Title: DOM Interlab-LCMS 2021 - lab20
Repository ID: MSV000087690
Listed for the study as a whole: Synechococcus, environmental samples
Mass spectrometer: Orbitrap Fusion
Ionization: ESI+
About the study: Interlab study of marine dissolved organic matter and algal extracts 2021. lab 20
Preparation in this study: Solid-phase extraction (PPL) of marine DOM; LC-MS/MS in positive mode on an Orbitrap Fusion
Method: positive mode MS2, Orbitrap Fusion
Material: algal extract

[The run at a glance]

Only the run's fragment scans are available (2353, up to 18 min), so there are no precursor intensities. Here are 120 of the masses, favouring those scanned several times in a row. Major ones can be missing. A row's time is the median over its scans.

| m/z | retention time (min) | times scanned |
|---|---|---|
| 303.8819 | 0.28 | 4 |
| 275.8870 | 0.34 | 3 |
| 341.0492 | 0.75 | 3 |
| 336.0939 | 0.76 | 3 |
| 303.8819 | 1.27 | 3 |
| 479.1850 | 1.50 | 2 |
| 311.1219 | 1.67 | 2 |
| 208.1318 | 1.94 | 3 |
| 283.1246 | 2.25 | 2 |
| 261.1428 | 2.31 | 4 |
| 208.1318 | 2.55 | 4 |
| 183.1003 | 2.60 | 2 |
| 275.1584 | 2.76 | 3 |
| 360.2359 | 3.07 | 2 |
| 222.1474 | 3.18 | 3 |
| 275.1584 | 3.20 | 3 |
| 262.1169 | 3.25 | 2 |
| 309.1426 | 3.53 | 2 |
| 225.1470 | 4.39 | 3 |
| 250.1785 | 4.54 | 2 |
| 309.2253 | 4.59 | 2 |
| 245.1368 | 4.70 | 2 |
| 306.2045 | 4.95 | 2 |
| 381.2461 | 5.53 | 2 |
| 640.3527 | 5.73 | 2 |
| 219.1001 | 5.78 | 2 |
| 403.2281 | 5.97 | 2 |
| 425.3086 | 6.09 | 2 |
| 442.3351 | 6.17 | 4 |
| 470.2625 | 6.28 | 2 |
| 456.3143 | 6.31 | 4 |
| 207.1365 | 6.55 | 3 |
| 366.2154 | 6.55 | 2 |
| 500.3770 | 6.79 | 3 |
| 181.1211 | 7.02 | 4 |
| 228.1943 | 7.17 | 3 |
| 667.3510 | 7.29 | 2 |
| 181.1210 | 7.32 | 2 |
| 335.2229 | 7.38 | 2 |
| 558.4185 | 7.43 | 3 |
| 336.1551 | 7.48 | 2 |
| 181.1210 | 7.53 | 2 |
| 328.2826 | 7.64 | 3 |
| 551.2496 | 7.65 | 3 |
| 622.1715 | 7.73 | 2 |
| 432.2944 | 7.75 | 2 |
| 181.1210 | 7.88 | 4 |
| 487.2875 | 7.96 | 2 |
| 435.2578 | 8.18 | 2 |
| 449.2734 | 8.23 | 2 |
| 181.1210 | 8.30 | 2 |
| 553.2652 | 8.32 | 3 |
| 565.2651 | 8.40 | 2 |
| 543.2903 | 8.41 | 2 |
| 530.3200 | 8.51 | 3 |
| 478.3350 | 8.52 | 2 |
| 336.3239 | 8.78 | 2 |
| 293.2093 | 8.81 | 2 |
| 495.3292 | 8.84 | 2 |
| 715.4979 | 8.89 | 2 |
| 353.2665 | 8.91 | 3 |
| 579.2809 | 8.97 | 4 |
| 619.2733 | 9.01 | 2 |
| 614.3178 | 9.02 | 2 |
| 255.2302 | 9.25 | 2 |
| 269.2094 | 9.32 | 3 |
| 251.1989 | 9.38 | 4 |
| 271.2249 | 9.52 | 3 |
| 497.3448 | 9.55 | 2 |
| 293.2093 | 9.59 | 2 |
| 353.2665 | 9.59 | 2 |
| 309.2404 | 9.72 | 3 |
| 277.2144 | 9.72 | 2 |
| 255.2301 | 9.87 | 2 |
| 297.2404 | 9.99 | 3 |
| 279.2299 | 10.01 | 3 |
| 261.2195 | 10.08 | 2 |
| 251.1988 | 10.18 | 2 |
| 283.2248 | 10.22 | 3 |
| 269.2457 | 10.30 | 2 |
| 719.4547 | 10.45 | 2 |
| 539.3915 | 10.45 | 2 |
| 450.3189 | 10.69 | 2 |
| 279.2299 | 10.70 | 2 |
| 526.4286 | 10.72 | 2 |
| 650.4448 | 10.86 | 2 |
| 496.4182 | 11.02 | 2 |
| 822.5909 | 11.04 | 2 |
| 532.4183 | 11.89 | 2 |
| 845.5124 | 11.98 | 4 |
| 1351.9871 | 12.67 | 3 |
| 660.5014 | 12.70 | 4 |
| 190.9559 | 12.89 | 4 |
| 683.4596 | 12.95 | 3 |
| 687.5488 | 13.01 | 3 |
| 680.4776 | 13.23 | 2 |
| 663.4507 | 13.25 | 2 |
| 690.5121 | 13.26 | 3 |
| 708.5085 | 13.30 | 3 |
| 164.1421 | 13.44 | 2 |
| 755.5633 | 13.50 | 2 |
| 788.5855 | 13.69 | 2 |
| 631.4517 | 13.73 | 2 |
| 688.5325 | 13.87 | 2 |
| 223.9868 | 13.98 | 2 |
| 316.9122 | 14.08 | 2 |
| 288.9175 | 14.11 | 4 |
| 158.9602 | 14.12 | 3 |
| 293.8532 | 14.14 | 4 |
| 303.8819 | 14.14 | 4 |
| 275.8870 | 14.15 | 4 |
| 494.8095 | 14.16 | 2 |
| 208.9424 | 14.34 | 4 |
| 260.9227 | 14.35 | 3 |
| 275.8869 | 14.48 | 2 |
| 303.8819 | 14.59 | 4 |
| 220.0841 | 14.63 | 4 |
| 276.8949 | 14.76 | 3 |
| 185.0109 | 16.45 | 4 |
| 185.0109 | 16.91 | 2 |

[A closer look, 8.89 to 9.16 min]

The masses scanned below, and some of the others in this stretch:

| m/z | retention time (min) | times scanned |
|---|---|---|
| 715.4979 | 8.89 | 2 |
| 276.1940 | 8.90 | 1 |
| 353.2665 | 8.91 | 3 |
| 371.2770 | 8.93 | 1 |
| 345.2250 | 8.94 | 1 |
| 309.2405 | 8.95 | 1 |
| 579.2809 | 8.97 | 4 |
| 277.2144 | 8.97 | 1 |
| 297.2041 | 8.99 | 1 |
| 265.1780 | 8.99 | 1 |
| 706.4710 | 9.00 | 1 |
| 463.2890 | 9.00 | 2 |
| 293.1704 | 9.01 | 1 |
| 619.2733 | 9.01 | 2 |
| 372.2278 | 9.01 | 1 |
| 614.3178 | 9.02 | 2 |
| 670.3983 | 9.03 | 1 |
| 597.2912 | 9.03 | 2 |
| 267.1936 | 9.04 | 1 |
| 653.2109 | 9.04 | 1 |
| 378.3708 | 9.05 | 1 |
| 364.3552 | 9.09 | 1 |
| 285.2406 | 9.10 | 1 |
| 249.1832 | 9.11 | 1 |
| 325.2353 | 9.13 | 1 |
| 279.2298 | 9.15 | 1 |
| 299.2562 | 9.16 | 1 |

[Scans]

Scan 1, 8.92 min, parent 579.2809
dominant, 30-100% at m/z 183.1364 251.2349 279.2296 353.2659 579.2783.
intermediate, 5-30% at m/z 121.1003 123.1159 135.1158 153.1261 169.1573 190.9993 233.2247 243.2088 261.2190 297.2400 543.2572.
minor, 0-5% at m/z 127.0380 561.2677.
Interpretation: Small ions: 169.1573 C11H21O+, 153.1261 C10H17O+, 135.1158 C10H15+, 123.1159 C9H15+, 121.1003 C9H13+. Candidate ion formulas, none certain: C28H43N4O7S+, score 0.41.

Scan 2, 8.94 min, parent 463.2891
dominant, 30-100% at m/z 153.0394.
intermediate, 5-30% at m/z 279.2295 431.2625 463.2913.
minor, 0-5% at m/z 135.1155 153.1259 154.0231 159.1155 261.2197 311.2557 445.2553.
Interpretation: Ion formula probably C24H39N4O5+. (p = 0.51).
Peak formulas, by exact mass: 153.0394 C5H5N4O2+ | 279.2295 C18H31O2+ | 311.2557 C19H35O3+ | 431.2625 C23H35N4O4+ | 463.2913 C24H39N4O5+ precursor

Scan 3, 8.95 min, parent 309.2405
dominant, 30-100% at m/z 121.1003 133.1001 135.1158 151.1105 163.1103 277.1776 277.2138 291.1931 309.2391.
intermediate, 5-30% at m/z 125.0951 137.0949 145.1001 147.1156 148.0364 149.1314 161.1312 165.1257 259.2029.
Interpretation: Composition C19H33O3+; not identified further. (p = 1.00). Class: Fatty Acyls.
Peak formulas, by exact mass: 121.1003 C9H13+ | 125.0951 C8H13O+ | 133.1001 C10H13+ | 135.1158 C10H15+ | 137.0949 C9H13O+ | 145.1001 C11H13+ | 147.1156 C11H15+ | 149.1314 C11H17+ | 151.1105 C10H15O+ | 161.1312 C12H17+ | 163.1103 C11H15O+ | 165.1257 C11H17O+ | 259.2029 C18H27O+ | 277.2138 C18H29O2+ | 309.2391 C19H33O3+ precursor

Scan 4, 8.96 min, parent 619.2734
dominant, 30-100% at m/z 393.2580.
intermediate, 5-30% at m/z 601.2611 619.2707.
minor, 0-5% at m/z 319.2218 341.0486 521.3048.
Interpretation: Precursor loses H2O to 601.2611. Candidate ion formulas, none certain: C27H48NaO12S+, score 0.40.

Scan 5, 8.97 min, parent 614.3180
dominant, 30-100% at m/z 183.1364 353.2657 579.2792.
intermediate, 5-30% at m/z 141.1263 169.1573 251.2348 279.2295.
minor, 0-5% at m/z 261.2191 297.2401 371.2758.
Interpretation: Ion formula probably C27H52NO12S+. (p = 0.53).
Peak formulas, by exact mass: 141.1263 C9H17O+ | 169.1573 C11H21O+ | 183.1364 C11H19O2+ | 251.2348 C17H31O+ | 279.2295 C18H31O2+ | 297.2401 C18H33O3+ | 353.2657 C21H37O4+ | 579.2792 C27H47O11S+

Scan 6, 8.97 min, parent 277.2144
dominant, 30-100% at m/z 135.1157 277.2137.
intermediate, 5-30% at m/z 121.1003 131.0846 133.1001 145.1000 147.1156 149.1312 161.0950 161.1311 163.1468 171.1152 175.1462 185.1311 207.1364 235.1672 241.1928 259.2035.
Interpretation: Composition C18H29O2+; not identified further. (p = 1.00).
Peak formulas, by exact mass: 121.1003 C9H13+ | 131.0846 C10H11+ | 133.1001 C10H13+ | 135.1157 C10H15+ | 145.1000 C11H13+ | 147.1156 C11H15+ | 149.1312 C11H17+ | 161.0950 C11H13O+ | 161.1311 C12H17+ | 163.1468 C12H19+ | 175.1462 C13H19+ | 207.1364 C13H19O2+ | 235.1672 C15H23O2+ | 241.1928 C18H25+ | 259.2035 C18H27O+ | 277.2137 C18H29O2+ precursor

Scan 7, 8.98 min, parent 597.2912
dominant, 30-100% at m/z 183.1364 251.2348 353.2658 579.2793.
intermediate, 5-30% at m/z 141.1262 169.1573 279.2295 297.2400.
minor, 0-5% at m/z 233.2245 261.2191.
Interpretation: Precursor loses H2O to 579.2793. Small ions: 169.1573 C11H21O+, 141.1262 C9H17O+. Candidate ion formulas, none certain: C36H41N2O6+, score 0.43.

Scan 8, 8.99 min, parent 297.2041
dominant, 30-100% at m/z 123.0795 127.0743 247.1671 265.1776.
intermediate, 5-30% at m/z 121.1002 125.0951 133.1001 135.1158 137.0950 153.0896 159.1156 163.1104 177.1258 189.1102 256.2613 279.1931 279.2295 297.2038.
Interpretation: Composition C17H29O4+; not identified further. (p = 0.96).
Peak formulas, by exact mass: 121.1002 C9H13+ | 123.0795 C8H11O+ | 125.0951 C8H13O+ | 127.0743 C7H11O2+ | 133.1001 C10H13+ | 135.1158 C10H15+ | 137.0950 C9H13O+ | 153.0896 C9H13O2+ | 159.1156 C12H15+ | 163.1104 C11H15O+ | 177.1258 C12H17O+ | 189.1102 C9H17O4+ | 247.1671 C16H23O2+ | 265.1776 C16H25O3+ | 279.1931 C17H27O3+ | 297.2038 C17H29O4+ precursor

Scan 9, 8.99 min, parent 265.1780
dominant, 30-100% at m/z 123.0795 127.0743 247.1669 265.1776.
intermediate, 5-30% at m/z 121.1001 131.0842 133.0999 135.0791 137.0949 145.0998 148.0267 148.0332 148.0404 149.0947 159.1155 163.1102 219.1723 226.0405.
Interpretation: Composition C16H25O3+; not identified further. (p = 1.00).
Peak formulas, by exact mass: 121.1001 C9H13+ | 123.0795 C8H11O+ | 127.0743 C7H11O2+ | 131.0842 C10H11+ | 133.0999 C10H13+ | 135.0791 C9H11O+ | 137.0949 C9H13O+ | 145.0998 C11H13+ | 149.0947 C10H13O+ | 159.1155 C12H15+ | 163.1102 C11H15O+ | 219.1723 C15H23O+ | 247.1669 C16H23O2+ | 265.1776 C16H25O3+ precursor

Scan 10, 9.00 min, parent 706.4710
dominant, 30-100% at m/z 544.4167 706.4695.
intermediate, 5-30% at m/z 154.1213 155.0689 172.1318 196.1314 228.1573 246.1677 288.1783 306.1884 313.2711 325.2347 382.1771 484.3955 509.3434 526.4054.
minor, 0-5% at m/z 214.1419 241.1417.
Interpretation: Likely formula C36H67NO12 ([M+H]+, ion C36H68NO12+). (p = 0.83).
Peak formulas, by exact mass: 154.1213 C9H16NO+ | 155.0689 C8H11O3+ | 172.1318 C9H18NO2+ | 196.1314 C11H18NO2+ | 214.1419 C11H20NO3+ | 228.1573 C12H22NO3+ | 241.1417 C13H21O4+ | 246.1677 C12H24NO4+ | 288.1783 C14H26NO5+ | 306.1884 C14H28NO6+ | 313.2711 C19H37O3+ | 325.2347 C19H33O4+ | 484.3955 C28H54NO5+ | 526.4054 C30H56NO6+ | 544.4167 C30H58NO7+ | 706.4695 C36H68NO12+ precursor

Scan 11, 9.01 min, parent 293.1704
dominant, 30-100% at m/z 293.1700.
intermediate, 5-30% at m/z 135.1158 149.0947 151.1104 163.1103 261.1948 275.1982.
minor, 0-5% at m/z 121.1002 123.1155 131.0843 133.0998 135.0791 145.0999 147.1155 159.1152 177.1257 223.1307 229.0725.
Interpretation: Ion formula probably C15H26NaO4+. This ion alone may not settle the call. (p = 0.81).
Peak formulas, by exact mass: 121.1002 C9H13+ | 123.1155 C9H15+ | 131.0843 C10H11+ | 133.0998 C10H13+ | 135.0791 C9H11O+ | 135.1158 C10H15+ | 145.0999 C11H13+ | 147.1155 C11H15+ | 149.0947 C10H13O+ | 151.1104 C10H15O+ | 159.1152 C12H15+ | 163.1103 C11H15O+ | 177.1257 C12H17O+ | 223.1307 C13H19O3+ | 293.1700 C15H26NaO4+ precursor

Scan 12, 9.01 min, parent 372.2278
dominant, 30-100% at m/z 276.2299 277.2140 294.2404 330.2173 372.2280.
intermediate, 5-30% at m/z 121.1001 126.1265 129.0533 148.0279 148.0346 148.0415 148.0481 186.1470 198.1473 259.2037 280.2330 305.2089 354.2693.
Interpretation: Precursor loses C2H2O to 330.2173. Small ions: 129.0533 C6H9O3+, 126.1265 C8H16N+, 121.1001 C9H13+.

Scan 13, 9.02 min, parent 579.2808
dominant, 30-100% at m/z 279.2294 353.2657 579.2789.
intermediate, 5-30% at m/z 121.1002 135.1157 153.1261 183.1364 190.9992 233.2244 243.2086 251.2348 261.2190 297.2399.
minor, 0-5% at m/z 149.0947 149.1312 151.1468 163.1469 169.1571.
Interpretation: Candidate ion formulas, none certain: C27H49O9P2+, score 0.69; C28H43N4O7S+, score 0.28. If right, neutral C27H48O9P2, [M+H]+. Assuming C27H49O9P2+: fragment formulas: 353.2657 C21H37O4+, 297.2399 C18H33O3+, 279.2294 C18H31O2+, 261.2190 C18H29O+, 251.2348 C17H31O+, 243.2086 C18H27+, 233.2244 C17H29+, 183.1364 C11H19O2+, 153.1261 C10H17O+, 149.1312 C11H17+, 135.1157 C10H15+, 121.1002 C9H13+.

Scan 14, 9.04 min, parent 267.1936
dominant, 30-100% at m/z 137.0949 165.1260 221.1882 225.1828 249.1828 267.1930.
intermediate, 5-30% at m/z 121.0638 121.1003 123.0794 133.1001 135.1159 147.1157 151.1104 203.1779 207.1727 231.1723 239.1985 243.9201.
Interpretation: Composition C16H27O3+; not identified further. (p = 1.00).
Peak formulas, by exact mass: 121.0638 C8H9O+ | 121.1003 C9H13+ | 123.0794 C8H11O+ | 133.1001 C10H13+ | 135.1159 C10H15+ | 137.0949 C9H13O+ | 147.1157 C11H15+ | 151.1104 C10H15O+ | 165.1260 C11H17O+ | 203.1779 C15H23+ | 207.1727 C14H23O+ | 221.1882 C15H25O+ | 225.1828 C14H25O2+ | 231.1723 C16H23O+ | 239.1985 C15H27O2+ | 249.1828 C16H25O2+ | 267.1930 C16H27O3+ precursor

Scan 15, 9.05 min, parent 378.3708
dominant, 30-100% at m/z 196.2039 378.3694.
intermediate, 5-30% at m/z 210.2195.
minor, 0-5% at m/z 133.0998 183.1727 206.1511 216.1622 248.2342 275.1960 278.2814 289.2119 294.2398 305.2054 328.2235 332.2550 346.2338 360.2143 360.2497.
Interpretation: Candidate ion formulas, none certain: C25H48NO+, score 0.79. If right, neutral C25H47NO, [M+H]+. Assuming C25H48NO+: assigned product ions: 278.2814 C19H36N+, 248.2342 C17H30N+, 210.2195 C14H28N+, 196.2039 C13H26N+.

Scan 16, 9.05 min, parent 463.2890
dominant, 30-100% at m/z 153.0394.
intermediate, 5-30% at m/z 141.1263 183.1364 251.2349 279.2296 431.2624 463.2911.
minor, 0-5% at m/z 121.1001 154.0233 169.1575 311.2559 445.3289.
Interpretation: Ion formula probably C24H39N4O5+. (p = 0.51).
Peak formulas, by exact mass: 141.1263 C9H17O+ | 153.0394 C5H5N4O2+ | 183.1364 C11H19O2+ | 251.2349 C17H31O+ | 279.2296 C18H31O2+ | 431.2624 C23H35N4O4+ | 463.2911 C24H39N4O5+ precursor

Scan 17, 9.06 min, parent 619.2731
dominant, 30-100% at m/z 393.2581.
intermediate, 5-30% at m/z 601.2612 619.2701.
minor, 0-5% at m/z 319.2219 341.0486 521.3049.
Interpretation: Precursor loses H2O to 601.2612. Candidate ion formulas, none certain: C27H48NaO12S+, score 0.42.

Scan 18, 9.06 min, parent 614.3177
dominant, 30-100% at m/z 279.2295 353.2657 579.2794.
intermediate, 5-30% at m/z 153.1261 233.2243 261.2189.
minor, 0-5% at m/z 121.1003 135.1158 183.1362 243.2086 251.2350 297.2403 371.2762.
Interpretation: Ion formula probably C27H52NO12S+. (p = 0.53).
Peak formulas, by exact mass: 135.1158 C10H15+ | 153.1261 C10H17O+ | 233.2243 C17H29+ | 251.2350 C17H31O+ | 261.2189 C18H29O+ | 279.2295 C18H31O2+ | 353.2657 C21H37O4+ | 579.2794 C27H47O11S+

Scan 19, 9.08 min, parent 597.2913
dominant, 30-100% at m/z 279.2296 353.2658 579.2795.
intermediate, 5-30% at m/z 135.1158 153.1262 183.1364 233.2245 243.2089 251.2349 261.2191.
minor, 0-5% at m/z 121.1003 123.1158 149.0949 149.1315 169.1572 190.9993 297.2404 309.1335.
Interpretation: Precursor loses H2O to 579.2795. Small ions: 153.1262 C10H17O+, 135.1158 C10H15+. Candidate ion formulas, none certain: C36H41N2O6+, score 0.47.

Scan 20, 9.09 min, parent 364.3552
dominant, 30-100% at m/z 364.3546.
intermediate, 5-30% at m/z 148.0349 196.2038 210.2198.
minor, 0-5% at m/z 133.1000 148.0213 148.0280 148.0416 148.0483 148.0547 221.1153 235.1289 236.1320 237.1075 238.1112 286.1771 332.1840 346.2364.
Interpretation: Small ions: 133.1000 C10H13+. Candidate ion formulas, none certain: C24H46NO+, score 0.18.

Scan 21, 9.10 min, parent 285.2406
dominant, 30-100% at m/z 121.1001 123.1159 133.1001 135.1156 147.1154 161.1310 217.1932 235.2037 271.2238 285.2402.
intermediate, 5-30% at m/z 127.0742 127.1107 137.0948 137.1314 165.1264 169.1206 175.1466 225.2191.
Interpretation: Composition C17H33O3+; not identified further. (p = 1.00). Class: Fatty Acyls.
Peak formulas, by exact mass: 121.1001 C9H13+ | 123.1159 C9H15+ | 127.0742 C7H11O2+ | 127.1107 C8H15O+ | 133.1001 C10H13+ | 135.1156 C10H15+ | 137.0948 C9H13O+ | 137.1314 C10H17+ | 147.1154 C11H15+ | 169.1206 C10H17O2+ | 217.1932 C16H25+ | 225.2191 C15H29O+ | 235.2037 C16H27O+ | 271.2238 C16H31O3+ | 285.2402 C17H33O3+ precursor

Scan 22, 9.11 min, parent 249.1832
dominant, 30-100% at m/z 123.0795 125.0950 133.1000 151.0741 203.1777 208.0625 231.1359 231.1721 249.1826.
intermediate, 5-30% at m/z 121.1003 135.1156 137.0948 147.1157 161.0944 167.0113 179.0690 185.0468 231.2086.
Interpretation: Composition C16H25O2+; not identified further. (p = 0.99).
Peak formulas, by exact mass: 121.1003 C9H13+ | 123.0795 C8H11O+ | 125.0950 C8H13O+ | 133.1000 C10H13+ | 135.1156 C10H15+ | 137.0948 C9H13O+ | 147.1157 C11H15+ | 151.0741 C9H11O2+ | 161.0944 C11H13O+ | 203.1777 C15H23+ | 231.1721 C16H23O+ | 249.1826 C16H25O2+ precursor

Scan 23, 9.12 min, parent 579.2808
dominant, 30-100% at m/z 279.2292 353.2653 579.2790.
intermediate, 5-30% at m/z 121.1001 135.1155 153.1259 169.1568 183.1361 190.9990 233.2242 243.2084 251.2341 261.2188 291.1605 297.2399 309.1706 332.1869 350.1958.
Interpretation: Small ions: 169.1568 C11H21O+, 153.1259 C10H17O+, 135.1155 C10H15+, 121.1001 C9H13+. Candidate ion formulas, none certain: C28H43N4O7S+, score 0.28.

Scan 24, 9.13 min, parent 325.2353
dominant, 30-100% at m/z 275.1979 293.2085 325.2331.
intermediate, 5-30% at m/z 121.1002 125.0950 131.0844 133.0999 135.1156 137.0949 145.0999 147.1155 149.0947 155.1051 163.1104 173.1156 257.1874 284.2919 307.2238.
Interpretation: Likely formula C19H32O4 ([M+H]+, ion C19H33O4+). (p = 0.90).
Peak formulas, by exact mass: 121.1002 C9H13+ | 125.0950 C8H13O+ | 131.0844 C10H11+ | 133.0999 C10H13+ | 135.1156 C10H15+ | 137.0949 C9H13O+ | 145.0999 C11H13+ | 147.1155 C11H15+ | 149.0947 C10H13O+ | 155.1051 C9H15O2+ | 163.1104 C11H15O+ | 173.1156 C9H17O3+ | 257.1874 C18H25O+ | 275.1979 C18H27O2+ | 293.2085 C18H29O3+ | 307.2238 C19H31O3+ | 325.2331 C19H33O4+ precursor

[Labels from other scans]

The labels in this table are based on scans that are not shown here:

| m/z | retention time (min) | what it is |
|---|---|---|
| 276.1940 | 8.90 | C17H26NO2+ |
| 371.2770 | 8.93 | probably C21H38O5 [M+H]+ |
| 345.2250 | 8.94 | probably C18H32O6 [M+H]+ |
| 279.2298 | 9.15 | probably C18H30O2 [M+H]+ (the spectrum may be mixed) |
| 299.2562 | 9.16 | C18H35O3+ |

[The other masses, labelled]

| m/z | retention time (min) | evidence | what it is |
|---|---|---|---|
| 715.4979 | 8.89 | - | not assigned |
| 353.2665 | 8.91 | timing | probably [M+H-H2O]+ of the molecule that gives 371.2770 (C21H38O5) |
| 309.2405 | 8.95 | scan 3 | C19H33O3+ |
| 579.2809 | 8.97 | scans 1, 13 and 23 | not assigned |
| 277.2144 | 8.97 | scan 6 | C18H29O2+ |
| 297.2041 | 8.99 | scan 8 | C17H29O4+ |
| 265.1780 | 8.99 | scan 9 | C16H25O3+ |
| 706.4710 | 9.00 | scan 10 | probably C36H67NO12 [M+H]+ |
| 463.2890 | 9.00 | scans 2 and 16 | tentatively C24H39N4O5+ |
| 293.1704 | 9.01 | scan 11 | tentatively C15H26NaO4+ |
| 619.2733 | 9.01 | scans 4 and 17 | not assigned |
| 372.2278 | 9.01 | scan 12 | not assigned |
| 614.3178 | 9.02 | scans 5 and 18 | tentatively C27H52NO12S+ |
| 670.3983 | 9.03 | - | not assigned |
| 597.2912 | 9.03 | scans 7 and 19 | not assigned |
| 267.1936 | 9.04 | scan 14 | C16H27O3+ |
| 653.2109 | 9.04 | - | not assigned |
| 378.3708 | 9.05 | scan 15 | not assigned |
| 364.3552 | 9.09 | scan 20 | not assigned |
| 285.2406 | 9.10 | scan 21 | C17H33O3+ |
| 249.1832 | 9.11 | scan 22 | C16H25O2+ |
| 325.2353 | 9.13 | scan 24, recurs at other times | probably C19H32O4 [M+H]+ (perhaps background, or a peak's tail) |

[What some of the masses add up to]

- At 8.93 min, 2 masses probably come from one molecule, C21H38O5: 371.2770 [M+H]+ and 353.2665 [M+H-H2O]+.